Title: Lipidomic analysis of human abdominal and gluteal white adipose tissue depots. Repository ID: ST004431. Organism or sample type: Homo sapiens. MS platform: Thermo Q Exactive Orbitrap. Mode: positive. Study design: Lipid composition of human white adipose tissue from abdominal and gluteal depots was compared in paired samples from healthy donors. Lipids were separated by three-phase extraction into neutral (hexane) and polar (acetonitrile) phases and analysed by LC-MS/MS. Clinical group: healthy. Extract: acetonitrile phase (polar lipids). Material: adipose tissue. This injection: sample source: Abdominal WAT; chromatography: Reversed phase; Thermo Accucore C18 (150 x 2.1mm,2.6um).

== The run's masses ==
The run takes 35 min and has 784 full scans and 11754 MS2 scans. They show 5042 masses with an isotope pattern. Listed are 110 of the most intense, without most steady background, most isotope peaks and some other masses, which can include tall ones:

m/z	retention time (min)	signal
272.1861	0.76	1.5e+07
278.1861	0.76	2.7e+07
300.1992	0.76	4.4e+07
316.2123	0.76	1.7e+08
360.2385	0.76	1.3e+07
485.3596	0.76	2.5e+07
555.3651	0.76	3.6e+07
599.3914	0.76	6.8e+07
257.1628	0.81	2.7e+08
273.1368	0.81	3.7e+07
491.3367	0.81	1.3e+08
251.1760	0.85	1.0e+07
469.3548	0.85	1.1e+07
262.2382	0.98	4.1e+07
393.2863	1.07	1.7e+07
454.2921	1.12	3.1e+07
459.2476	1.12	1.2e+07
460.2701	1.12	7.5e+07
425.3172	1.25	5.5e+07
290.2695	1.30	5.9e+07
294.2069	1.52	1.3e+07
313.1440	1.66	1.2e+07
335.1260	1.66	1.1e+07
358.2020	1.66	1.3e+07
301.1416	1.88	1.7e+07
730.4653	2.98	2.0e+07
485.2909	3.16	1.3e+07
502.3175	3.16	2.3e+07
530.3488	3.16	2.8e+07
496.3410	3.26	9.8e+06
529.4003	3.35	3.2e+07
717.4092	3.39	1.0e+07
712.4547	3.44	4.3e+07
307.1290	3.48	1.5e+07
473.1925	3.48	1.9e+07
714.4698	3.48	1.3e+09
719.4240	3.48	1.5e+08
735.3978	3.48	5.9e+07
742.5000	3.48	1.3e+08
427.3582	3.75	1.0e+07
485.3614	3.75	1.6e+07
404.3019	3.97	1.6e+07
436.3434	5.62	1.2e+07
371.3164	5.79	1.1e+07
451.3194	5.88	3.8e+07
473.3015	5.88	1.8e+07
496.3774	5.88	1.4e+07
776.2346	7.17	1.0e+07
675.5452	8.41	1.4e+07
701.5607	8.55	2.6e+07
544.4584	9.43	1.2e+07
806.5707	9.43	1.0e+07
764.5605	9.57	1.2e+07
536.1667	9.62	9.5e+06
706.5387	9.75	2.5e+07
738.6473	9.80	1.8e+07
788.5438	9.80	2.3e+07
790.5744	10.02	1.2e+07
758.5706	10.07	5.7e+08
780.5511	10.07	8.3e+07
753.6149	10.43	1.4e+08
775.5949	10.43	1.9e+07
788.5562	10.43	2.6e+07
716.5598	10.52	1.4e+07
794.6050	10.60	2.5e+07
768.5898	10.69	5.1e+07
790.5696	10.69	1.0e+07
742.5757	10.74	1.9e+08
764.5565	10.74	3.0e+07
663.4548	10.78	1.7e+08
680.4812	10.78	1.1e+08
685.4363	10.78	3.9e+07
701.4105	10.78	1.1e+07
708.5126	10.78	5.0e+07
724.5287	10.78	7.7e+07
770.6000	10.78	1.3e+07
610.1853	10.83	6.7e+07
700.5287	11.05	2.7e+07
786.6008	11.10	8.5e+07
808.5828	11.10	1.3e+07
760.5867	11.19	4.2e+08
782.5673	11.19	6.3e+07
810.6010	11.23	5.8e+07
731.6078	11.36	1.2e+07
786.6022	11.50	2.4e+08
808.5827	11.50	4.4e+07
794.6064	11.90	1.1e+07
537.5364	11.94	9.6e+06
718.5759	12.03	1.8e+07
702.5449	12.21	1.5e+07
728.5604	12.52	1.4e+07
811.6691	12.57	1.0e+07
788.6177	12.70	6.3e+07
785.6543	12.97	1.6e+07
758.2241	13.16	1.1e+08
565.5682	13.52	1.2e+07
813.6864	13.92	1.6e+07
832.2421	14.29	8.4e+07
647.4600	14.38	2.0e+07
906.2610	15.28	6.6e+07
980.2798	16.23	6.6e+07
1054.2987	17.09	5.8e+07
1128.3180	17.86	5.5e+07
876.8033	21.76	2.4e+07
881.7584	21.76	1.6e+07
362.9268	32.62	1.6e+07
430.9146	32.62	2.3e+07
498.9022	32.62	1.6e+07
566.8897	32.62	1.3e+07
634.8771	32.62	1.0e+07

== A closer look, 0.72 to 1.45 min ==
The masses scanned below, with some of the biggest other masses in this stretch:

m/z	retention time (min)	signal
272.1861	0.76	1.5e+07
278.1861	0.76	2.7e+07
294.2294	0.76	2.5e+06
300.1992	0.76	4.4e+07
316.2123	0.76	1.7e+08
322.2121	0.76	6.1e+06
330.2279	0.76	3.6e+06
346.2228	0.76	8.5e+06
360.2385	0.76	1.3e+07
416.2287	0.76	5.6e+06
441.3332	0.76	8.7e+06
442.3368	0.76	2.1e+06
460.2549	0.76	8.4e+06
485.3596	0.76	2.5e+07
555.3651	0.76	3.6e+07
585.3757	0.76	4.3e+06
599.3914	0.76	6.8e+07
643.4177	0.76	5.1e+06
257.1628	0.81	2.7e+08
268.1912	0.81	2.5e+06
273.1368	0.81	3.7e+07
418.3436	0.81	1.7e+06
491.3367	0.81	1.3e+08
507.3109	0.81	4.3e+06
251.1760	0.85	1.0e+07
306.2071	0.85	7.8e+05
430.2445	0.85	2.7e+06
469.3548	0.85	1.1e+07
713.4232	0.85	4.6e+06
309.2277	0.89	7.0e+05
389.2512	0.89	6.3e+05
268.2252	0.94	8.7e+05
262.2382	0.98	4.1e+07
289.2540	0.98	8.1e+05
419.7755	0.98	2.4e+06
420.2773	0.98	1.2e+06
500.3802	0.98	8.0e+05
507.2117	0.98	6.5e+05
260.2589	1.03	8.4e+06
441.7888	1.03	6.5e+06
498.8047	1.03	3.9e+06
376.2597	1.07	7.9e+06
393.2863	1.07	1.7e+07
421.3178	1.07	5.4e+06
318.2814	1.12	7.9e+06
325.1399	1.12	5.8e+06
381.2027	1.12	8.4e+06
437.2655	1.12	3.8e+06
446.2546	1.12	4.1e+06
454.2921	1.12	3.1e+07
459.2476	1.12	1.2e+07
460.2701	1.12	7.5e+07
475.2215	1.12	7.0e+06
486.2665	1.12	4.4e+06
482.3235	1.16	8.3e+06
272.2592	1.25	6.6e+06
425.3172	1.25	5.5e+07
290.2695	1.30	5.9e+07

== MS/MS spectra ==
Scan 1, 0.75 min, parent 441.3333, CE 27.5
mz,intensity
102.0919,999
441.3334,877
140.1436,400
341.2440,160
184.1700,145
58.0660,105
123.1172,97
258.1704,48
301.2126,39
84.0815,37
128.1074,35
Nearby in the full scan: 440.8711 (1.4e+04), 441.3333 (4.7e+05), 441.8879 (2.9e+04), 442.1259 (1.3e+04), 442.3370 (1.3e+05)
The ion is C24H45N2O5+. Likely class: Piperidines.
Annotated peaks:
- 58.0660 C3H8N+
- 102.0919 C5H12NO+
- 123.1172 C9H15+
- 140.1436 C9H18N+
- 184.1700 C11H22NO+
- 258.1704 C13H24NO4+
- 341.2440 C18H33N2O4+
- 441.3334 C24H45N2O5+ precursor

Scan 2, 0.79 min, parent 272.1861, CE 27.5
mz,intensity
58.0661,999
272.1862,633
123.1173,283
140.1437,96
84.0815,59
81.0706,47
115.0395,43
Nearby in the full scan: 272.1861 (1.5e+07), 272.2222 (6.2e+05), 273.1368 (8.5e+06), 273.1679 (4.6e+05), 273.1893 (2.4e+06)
C14H26NO4+; most likely C14H25NO4 as [M+H]+. No structure assigned. Likely class: Fatty Acyls.
Ranked candidates for C14H25NO4 [M+H]+:
- COC(=O)CCC(=O)OC1CC(C)(C)NC(C)(C)C1, p=0.25
- CC1(C)CC(OC(=O)CCCC(=O)O)CC(C)(C)N1, p=0.23
- CC(CC(=O)OC1CC(C)(C)NC(C)(C)C1)C(=O)O, p=0.04
- none of these, p=0.48
Annotated peaks:
- 58.0661 C3H8N+
- 81.0706 C6H9+
- 84.0815 C5H10N+
- 115.0395 C5H7O3+
- 123.1173 C9H15+
- 140.1437 C9H18N+
- 272.1862 C14H26NO4+ precursor

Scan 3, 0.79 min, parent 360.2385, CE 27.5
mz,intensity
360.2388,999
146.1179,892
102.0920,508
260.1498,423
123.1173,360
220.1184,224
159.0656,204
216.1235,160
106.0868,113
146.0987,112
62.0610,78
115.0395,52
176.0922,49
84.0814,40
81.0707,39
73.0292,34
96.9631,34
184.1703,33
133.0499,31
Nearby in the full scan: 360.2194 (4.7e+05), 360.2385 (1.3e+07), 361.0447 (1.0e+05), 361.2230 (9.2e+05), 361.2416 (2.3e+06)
C18H34NO6+; most likely C18H33NO6 as [M+H]+. No structure assigned.
Ranked candidates for C18H33NO6 [M+H]+:
- COC(=O)CCC(=O)OC1CC(C)(C)N(OCC(C)(C)O)C(C)(C)C1, p=0.04
- CC(C)(O)CON1C(C)(C)CC(OC(=O)CCCC(=O)O)CC1(C)C, p=0.03
- CC1(C)CC(O)CC(C)(C)N1CCOCCOC(=O)CCCC(=O)O (in silico), p=0.03
- none of these, p=0.90
Annotated peaks:
- 62.0610 C2H8NO+
- 81.0707 C6H9+
- 84.0814 C5H10N+
- 102.0920 C5H12NO+
- 106.0868 C4H12NO2+
- 115.0395 C5H7O3+
- 123.1173 C9H15+
- 146.1179 C7H16NO2+
- 159.0656 C7H11O4+
- 176.0922 C7H14NO4+
- 216.1235 C10H18NO4+
- 220.1184 C9H18NO5+
- 260.1498 C12H22NO5+
- 360.2388 C18H34NO6+ precursor

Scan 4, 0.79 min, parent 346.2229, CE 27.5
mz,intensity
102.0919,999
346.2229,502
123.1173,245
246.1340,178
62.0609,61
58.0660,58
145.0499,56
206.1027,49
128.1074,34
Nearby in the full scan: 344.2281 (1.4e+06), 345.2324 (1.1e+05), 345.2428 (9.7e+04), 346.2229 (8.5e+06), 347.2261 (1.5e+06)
C17H32NO6+; most likely C17H31NO6 as [M+H]+. No structure assigned.
Ranked candidates for C17H31NO6 [M+H]+:
- CC1(C)CC(OC(=O)CCC(=O)OCCO)CC(C)(C)N1CCO (in silico), p=0.16
- CC1(C)CC(OCCOC(=O)CCC(=O)O)CC(C)(C)N1CCO (in silico), p=0.05
- none of these, p=0.79
Annotated peaks:
- 58.0660 C3H8N+
- 62.0609 C2H8NO+
- 102.0919 C5H12NO+
- 123.1173 C9H15+
- 145.0499 C6H9O4+
- 206.1027 C8H16NO5+
- 246.1340 C11H20NO5+
- 346.2229 C17H32NO6+ precursor

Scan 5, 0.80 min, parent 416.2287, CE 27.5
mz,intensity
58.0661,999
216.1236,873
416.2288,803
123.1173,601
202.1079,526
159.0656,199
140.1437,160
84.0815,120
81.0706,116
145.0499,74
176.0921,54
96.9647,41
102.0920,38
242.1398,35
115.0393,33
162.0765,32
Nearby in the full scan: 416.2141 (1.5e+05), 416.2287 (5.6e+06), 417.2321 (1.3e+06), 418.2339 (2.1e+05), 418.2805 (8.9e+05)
C20H34NO8+; most likely C20H33NO8 as [M+H]+. No structure assigned.
Annotated peaks:
- 58.0661 C3H8N+
- 81.0706 C6H9+
- 84.0815 C5H10N+
- 123.1173 C9H15+
- 140.1437 C9H18N+
- 145.0499 C6H9O4+
- 159.0656 C7H11O4+
- 176.0921 C7H14NO4+
- 202.1079 C9H16NO4+
- 216.1236 C10H18NO4+
- 416.2288 C20H34NO8+ precursor

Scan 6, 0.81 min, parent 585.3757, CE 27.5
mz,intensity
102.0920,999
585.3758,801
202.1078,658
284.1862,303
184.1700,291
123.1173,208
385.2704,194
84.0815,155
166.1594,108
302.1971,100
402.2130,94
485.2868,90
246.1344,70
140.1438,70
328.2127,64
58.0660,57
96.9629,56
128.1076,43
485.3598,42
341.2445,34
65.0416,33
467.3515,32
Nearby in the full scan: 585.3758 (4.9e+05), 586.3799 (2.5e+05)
Tentative composition C30H53N2O9+.
Ranked candidates for C30H52N2O9 [M+H]+:
- CC1(C)CC(OC(=O)CCC(=O)OC2CC(C)(C)N(CCOC(=O)CCC(=O)O)C(C)(C)C2)CC(C)(C)N1CCO (in silico), p=0.10
- none of these, p=0.90
Annotated peaks:
- 58.0660 C3H8N+
- 84.0815 C5H10N+
- 102.0920 C5H12NO+
- 123.1173 C9H15+
- 128.1076 C7H14NO+
- 140.1438 C9H18N+
- 166.1594 C11H20N+
- 184.1700 C11H22NO+
- 202.1078 C9H16NO4+
- 246.1344 C11H20NO5+
- 284.1862 C15H26NO4+
- 302.1971 C15H28NO5+
- 328.2127 C17H30NO5+
- 385.2704 C20H37N2O5+
- 402.2130 C19H32NO8+
- 485.2868 C24H41N2O8+
- 485.3598 C26H49N2O6+
- 585.3758 C30H53N2O9+ precursor

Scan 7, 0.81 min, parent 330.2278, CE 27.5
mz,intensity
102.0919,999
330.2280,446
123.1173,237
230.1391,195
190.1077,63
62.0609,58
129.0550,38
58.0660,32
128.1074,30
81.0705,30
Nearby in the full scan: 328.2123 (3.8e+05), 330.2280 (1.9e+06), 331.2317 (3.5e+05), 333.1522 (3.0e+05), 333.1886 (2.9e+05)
C17H32NO5+; most likely C17H31NO5 as [M+H]+. No structure assigned. Likely class: Fatty Acyls.
Ranked candidates for C17H31NO5 [M+H]+:
- CCOC(=O)CCC(=O)OC1CC(C)(C)N(CCO)C(C)(C)C1 (in silico), p=0.20
- CCOC(=O)CCC(=O)OC(C)N1C(C)(C)CC(O)CC1(C)C, p=0.03
- none of these, p=0.77
Annotated peaks:
- 62.0609 C2H8NO+
- 102.0919 C5H12NO+
- 123.1173 C9H15+
- 190.1077 C8H16NO4+
- 230.1391 C11H20NO4+
- 330.2280 C17H32NO5+ precursor

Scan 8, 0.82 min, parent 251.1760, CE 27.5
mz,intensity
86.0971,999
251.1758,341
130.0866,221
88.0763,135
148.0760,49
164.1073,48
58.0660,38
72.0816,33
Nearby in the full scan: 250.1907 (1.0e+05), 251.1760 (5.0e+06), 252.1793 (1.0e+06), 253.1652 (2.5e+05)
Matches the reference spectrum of Lidocaine-N-Oxide. Formula C14H22N2O2, ion [M+H]+, structure CC[N+]([O-])(CC)CC(=O)Nc1c(C)cccc1C. Belongs to Organic acids and derivatives > Carboxylic acids and derivatives.
Annotated peaks:
- 58.0660 C3H8N+
- 72.0816 C4H10N+
- 86.0971 C5H12N+
- 88.0763 C4H10NO+ from *[N+]([O-])(CC)CC
- 130.0866 C6H12NO2+ from *C(=O)C[N+]([O-])(CC)CC
- 148.0760 C9H10NO+ from *C(=O)Nc1c(C)cccc1C
- 164.1073 C10H14NO+ from *CC(=O)Nc1c(C)cccc1C
- 251.1758 C14H23N2O2+ precursor

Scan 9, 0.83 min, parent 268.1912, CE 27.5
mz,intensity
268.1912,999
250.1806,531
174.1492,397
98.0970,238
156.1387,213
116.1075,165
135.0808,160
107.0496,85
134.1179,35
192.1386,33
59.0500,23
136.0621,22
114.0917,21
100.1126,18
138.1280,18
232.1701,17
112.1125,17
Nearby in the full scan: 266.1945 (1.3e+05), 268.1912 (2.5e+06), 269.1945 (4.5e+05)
C15H26NO3+; most likely C15H25NO3 as [M+H]+. No structure assigned. Likely class: Phenol ethers.
Ranked candidates for C15H25NO3 [M+H]+:
- CC(O)CN(CC(C)O)CC(C)Oc1ccccc1 (in silico), p=0.14
- CC(O)CN(CC(C)O)C(C)COc1ccccc1 (in silico), p=0.05
- none of these, p=0.81
Annotated peaks:
- 59.0500 C3H7O+
- 98.0970 C6H12N+
- 107.0496 C7H7O+
- 114.0917 C6H12NO+
- 116.1075 C6H14NO+
- 134.1179 C6H16NO2+
- 135.0808 C9H11O+
- 156.1387 C9H18NO+
- 174.1492 C9H20NO2+
- 192.1386 C12H18NO+
- 250.1806 C15H24NO2+
- 268.1912 C15H26NO3+ precursor

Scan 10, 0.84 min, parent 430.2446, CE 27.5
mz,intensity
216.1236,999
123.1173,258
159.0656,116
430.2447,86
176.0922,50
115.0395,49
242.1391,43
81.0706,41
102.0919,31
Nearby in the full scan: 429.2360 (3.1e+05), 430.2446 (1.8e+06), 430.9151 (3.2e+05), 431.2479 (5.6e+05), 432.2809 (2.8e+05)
The ion is C21H36NO8+. Likely class: Carboxylic acids and derivatives.
Annotated peaks:
- 81.0706 C6H9+
- 115.0395 C5H7O3+
- 123.1173 C9H15+
- 159.0656 C7H11O4+
- 176.0922 C7H14NO4+
- 216.1236 C10H18NO4+
- 242.1391 C12H20NO4+
- 430.2447 C21H36NO8+ precursor

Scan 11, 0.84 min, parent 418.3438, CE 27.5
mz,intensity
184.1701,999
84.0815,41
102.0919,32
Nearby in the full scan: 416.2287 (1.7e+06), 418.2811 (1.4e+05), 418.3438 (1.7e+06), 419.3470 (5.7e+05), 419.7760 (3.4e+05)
Tentative composition C25H44N3O2+.
Annotated peaks:
- 84.0815 C5H10N+
- 184.1701 C11H22NO+

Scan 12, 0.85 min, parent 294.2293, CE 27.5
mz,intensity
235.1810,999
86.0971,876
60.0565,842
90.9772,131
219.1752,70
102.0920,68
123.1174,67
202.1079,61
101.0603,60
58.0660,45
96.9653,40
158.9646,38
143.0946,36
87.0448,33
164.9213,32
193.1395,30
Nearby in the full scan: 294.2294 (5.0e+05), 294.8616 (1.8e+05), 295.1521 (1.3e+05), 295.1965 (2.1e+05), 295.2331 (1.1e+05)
Fragments with one fitting formula: 102.0920 C5H12NO+, 86.0971 C5H12N+. Often a marker: 86.0971 (leucine or isoleucine immonium); isomers are possible. Formula: undetermined. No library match.

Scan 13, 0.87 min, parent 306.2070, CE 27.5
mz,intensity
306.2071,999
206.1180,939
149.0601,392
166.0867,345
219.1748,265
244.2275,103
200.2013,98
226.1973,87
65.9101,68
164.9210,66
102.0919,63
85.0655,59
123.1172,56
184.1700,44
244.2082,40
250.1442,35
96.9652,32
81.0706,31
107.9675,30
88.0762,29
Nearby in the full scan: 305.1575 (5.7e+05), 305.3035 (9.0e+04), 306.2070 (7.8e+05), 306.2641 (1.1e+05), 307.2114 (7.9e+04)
C18H28NO3+; most likely C18H27NO3 as [M+H]+. No structure assigned. Likely class: Benzene and substituted derivatives.
Ranked candidates for C18H27NO3 [M+H]+:
- CC1(C)CC(O)CC(C)(C)N1CCOC(=O)c1ccccc1 (in silico), p=0.22
- none of these, p=0.78
Annotated peaks:
- 85.0655 C5H9O+
- 102.0919 C5H12NO+
- 123.1172 C9H15+
- 149.0601 C9H9O2+
- 166.0867 C9H12NO2+
- 184.1700 C11H22NO+
- 206.1180 C12H16NO2+
- 219.1748 C15H23O+
- 306.2071 C18H28NO3+ precursor

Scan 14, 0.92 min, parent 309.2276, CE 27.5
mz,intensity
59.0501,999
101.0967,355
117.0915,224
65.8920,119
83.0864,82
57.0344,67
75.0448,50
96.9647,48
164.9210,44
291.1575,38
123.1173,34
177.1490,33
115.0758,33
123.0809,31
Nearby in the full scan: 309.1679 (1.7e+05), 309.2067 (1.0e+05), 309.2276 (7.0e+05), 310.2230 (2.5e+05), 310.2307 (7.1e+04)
C15H33O6+; most likely C15H32O6 as [M+H]+. No structure assigned. Likely class: Organooxygen compounds.
Annotated peaks:
- 57.0344 C3H5O+
- 59.0501 C3H7O+
- 75.0448 C3H7O2+
- 83.0864 C6H11+
- 101.0967 C6H13O+
- 117.0915 C6H13O2+

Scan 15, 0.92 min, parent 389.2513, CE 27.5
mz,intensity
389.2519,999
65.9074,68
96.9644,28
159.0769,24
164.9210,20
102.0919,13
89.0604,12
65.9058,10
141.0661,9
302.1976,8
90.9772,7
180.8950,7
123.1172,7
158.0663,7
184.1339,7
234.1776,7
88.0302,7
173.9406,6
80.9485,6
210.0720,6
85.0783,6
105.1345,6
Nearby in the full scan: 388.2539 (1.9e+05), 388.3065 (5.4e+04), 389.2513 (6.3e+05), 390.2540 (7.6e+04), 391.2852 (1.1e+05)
Tentative composition C15H37N2O9+. This ion alone may not settle the call.

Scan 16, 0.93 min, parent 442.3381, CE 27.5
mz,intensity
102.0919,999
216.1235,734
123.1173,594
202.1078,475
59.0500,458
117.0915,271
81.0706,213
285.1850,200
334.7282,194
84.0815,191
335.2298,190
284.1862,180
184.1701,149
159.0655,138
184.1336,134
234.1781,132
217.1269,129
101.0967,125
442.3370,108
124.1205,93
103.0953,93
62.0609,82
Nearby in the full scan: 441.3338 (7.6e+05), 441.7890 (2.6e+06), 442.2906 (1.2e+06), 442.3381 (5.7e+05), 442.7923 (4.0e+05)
C24H45N2O5+; most likely C24H44N2O5 as [M+H]+. No structure assigned. What was isolated is the M+1 isotope of that ion. The spectrum may be mixed.

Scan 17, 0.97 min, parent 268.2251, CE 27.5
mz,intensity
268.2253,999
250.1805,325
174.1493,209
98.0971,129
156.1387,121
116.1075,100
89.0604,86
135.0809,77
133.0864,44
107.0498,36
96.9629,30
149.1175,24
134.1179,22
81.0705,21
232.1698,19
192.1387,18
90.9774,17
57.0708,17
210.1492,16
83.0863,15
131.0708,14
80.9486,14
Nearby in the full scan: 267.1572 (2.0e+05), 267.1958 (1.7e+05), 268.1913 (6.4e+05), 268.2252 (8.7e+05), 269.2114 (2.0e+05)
Fragments with one fitting formula: 174.1493 C9H20NO2+, 149.1175 C7H17O3+, 134.1179 C6H16NO2+, 116.1075 C6H14NO+, 89.0604 C4H9O2+. Often a marker: 89.0604 (polyethylene glycol unit); isomers are possible. Formula: undetermined. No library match. The spectrum may be mixed.

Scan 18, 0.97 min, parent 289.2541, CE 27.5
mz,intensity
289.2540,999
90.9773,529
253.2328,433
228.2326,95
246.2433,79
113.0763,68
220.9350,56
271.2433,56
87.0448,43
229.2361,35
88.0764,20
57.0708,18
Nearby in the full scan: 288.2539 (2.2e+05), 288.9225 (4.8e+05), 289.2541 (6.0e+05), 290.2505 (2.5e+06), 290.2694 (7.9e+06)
Losses from the precursor: 2 H2O to 253.2328. Fragments with one fitting formula: 87.0448 C4H7O2+. Formula: undetermined. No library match. The spectrum may be mixed.

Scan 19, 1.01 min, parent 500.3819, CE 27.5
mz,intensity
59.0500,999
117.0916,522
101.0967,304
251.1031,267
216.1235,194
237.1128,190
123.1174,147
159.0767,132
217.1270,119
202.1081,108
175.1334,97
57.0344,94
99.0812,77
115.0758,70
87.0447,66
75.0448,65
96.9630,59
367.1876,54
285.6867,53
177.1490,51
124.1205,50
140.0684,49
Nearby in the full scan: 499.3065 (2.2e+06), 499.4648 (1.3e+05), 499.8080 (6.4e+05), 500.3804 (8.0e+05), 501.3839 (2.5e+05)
Fragments with one fitting formula: 159.0767 C6H11N2O3+, 123.1174 C9H15+, 117.0916 C6H13O2+, 115.0758 C6H11O2+, 101.0967 C6H13O+, 99.0812 C6H11O+, 87.0447 C4H7O2+, 75.0448 C3H7O2+. Formula: undetermined. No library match.

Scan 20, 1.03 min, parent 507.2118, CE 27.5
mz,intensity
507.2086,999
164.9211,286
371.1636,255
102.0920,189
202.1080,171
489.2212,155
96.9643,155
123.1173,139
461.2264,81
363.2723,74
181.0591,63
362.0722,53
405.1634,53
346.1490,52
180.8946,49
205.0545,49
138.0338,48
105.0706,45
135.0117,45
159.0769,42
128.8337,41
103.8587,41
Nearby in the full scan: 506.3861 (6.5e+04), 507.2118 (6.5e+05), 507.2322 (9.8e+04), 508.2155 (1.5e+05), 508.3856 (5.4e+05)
Fragments with one fitting formula: 159.0769 C6H11N2O3+, 123.1173 C9H15+, 105.0706 C8H9+, 102.0920 C5H12NO+. Formula: undetermined. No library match.

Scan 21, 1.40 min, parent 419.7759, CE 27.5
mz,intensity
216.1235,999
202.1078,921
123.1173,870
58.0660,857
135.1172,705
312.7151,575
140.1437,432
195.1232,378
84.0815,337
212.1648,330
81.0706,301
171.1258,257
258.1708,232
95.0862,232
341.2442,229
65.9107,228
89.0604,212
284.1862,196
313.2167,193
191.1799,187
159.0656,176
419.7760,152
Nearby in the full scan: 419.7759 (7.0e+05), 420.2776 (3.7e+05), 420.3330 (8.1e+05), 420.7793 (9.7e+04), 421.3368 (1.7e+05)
Fragments with one fitting formula: 159.0656 C7H11O4+, 140.1437 C9H18N+, 135.1172 C10H15+, 123.1173 C9H15+, 95.0862 C7H11+, 89.0604 C4H9O2+, 84.0815 C5H10N+, 81.0706 C6H9+. Often a marker: 89.0604 (polyethylene glycol unit), 84.0815 (lysine or pipecolate immonium); isomers are possible. Formula: undetermined. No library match.

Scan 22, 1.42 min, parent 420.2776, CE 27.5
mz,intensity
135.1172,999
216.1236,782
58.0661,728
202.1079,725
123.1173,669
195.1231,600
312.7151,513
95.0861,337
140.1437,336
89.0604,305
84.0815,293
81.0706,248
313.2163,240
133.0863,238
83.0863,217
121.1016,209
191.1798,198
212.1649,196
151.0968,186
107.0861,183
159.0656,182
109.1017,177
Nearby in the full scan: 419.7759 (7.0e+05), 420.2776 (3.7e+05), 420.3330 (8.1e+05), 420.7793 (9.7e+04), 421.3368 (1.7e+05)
Fragments with one fitting formula: 159.0656 C7H11O4+, 151.0968 C6H15O4+, 140.1437 C9H18N+, 135.1172 C10H15+, 133.0863 C6H13O3+, 123.1173 C9H15+, 121.1016 C9H13+, 109.1017 C8H13+, 107.0861 C8H11+, 95.0861 C7H11+, 89.0604 C4H9O2+, 84.0815 C5H10N+, 83.0863 C6H11+, 81.0706 C6H9+. Often a marker: 133.0863 (polyethylene glycol unit), 89.0604 (polyethylene glycol unit), 84.0815 (lysine or pipecolate immonium); isomers are possible. Formula: undetermined. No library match. The spectrum may be mixed.

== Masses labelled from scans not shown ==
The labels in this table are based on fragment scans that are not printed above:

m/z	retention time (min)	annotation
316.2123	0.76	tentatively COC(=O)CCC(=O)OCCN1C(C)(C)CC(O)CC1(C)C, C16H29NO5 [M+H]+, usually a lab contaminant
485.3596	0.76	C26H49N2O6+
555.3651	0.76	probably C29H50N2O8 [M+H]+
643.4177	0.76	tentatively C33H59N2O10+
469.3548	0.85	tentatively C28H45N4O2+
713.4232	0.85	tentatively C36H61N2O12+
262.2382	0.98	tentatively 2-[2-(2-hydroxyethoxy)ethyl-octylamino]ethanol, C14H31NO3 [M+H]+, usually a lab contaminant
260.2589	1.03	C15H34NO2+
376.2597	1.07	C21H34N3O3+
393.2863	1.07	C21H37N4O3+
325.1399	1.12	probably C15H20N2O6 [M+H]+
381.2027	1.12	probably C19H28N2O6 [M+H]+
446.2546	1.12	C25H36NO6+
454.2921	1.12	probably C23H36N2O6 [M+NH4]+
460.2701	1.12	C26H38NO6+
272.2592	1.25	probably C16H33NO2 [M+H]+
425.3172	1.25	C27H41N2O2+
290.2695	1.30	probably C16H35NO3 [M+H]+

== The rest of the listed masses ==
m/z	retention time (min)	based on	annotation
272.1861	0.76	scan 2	probably C14H25NO4 [M+H]+
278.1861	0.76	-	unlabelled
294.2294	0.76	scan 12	unlabelled
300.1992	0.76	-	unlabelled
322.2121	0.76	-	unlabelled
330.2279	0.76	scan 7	probably C17H31NO5 [M+H]+
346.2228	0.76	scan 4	probably C17H31NO6 [M+H]+
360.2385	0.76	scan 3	probably C18H33NO6 [M+H]+
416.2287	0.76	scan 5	probably C20H33NO8 [M+H]+
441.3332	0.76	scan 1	C24H45N2O5+
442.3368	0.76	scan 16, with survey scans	probably an isotope peak of 441.3332
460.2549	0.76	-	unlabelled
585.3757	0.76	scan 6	tentatively C30H53N2O9+
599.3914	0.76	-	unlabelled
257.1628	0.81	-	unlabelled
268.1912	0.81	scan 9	probably C15H25NO3 [M+H]+
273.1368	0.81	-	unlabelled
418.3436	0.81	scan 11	tentatively C25H44N3O2+
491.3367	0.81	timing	probably [M+Na]+ of the molecule that gives 469.3548 (tentatively C28H44N4O2)
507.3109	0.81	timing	probably [M+K]+ of the molecule that gives 469.3548 (tentatively C28H44N4O2)
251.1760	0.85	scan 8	putatively Lidocaine-N-Oxide, C14H22N2O2 [M+H]+
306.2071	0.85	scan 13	probably C18H27NO3 [M+H]+
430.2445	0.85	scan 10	C21H36NO8+
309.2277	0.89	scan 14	probably C15H32O6 [M+H]+
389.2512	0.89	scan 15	tentatively C15H37N2O9+
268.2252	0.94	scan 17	unlabelled
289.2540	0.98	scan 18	unlabelled
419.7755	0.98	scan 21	unlabelled
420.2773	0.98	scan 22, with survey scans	probably an isotope peak of 419.7755
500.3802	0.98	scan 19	unlabelled
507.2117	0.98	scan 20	unlabelled
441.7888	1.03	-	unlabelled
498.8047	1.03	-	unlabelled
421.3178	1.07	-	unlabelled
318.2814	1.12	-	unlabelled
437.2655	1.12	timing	probably [M+H]+ of the molecule that gives 454.2921 (C23H36N2O6)
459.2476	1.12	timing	probably [M+Na]+ of the molecule that gives 454.2921 (C23H36N2O6)
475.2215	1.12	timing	probably [M+K]+ of the molecule that gives 454.2921 (C23H36N2O6)
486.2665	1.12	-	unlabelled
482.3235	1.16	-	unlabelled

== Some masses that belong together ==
- At 0.85 min, 3 masses probably come from one molecule, C28H44N4O2: 469.3548 [M+H]+, 491.3367 [M+Na]+ and 507.3109 [M+K]+.
- At 1.12 min, 4 masses probably come from one molecule, C23H36N2O6: 454.2921 [M+NH4]+, 437.2655 [M+H]+, 459.2476 [M+Na]+ and 475.2215 [M+K]+.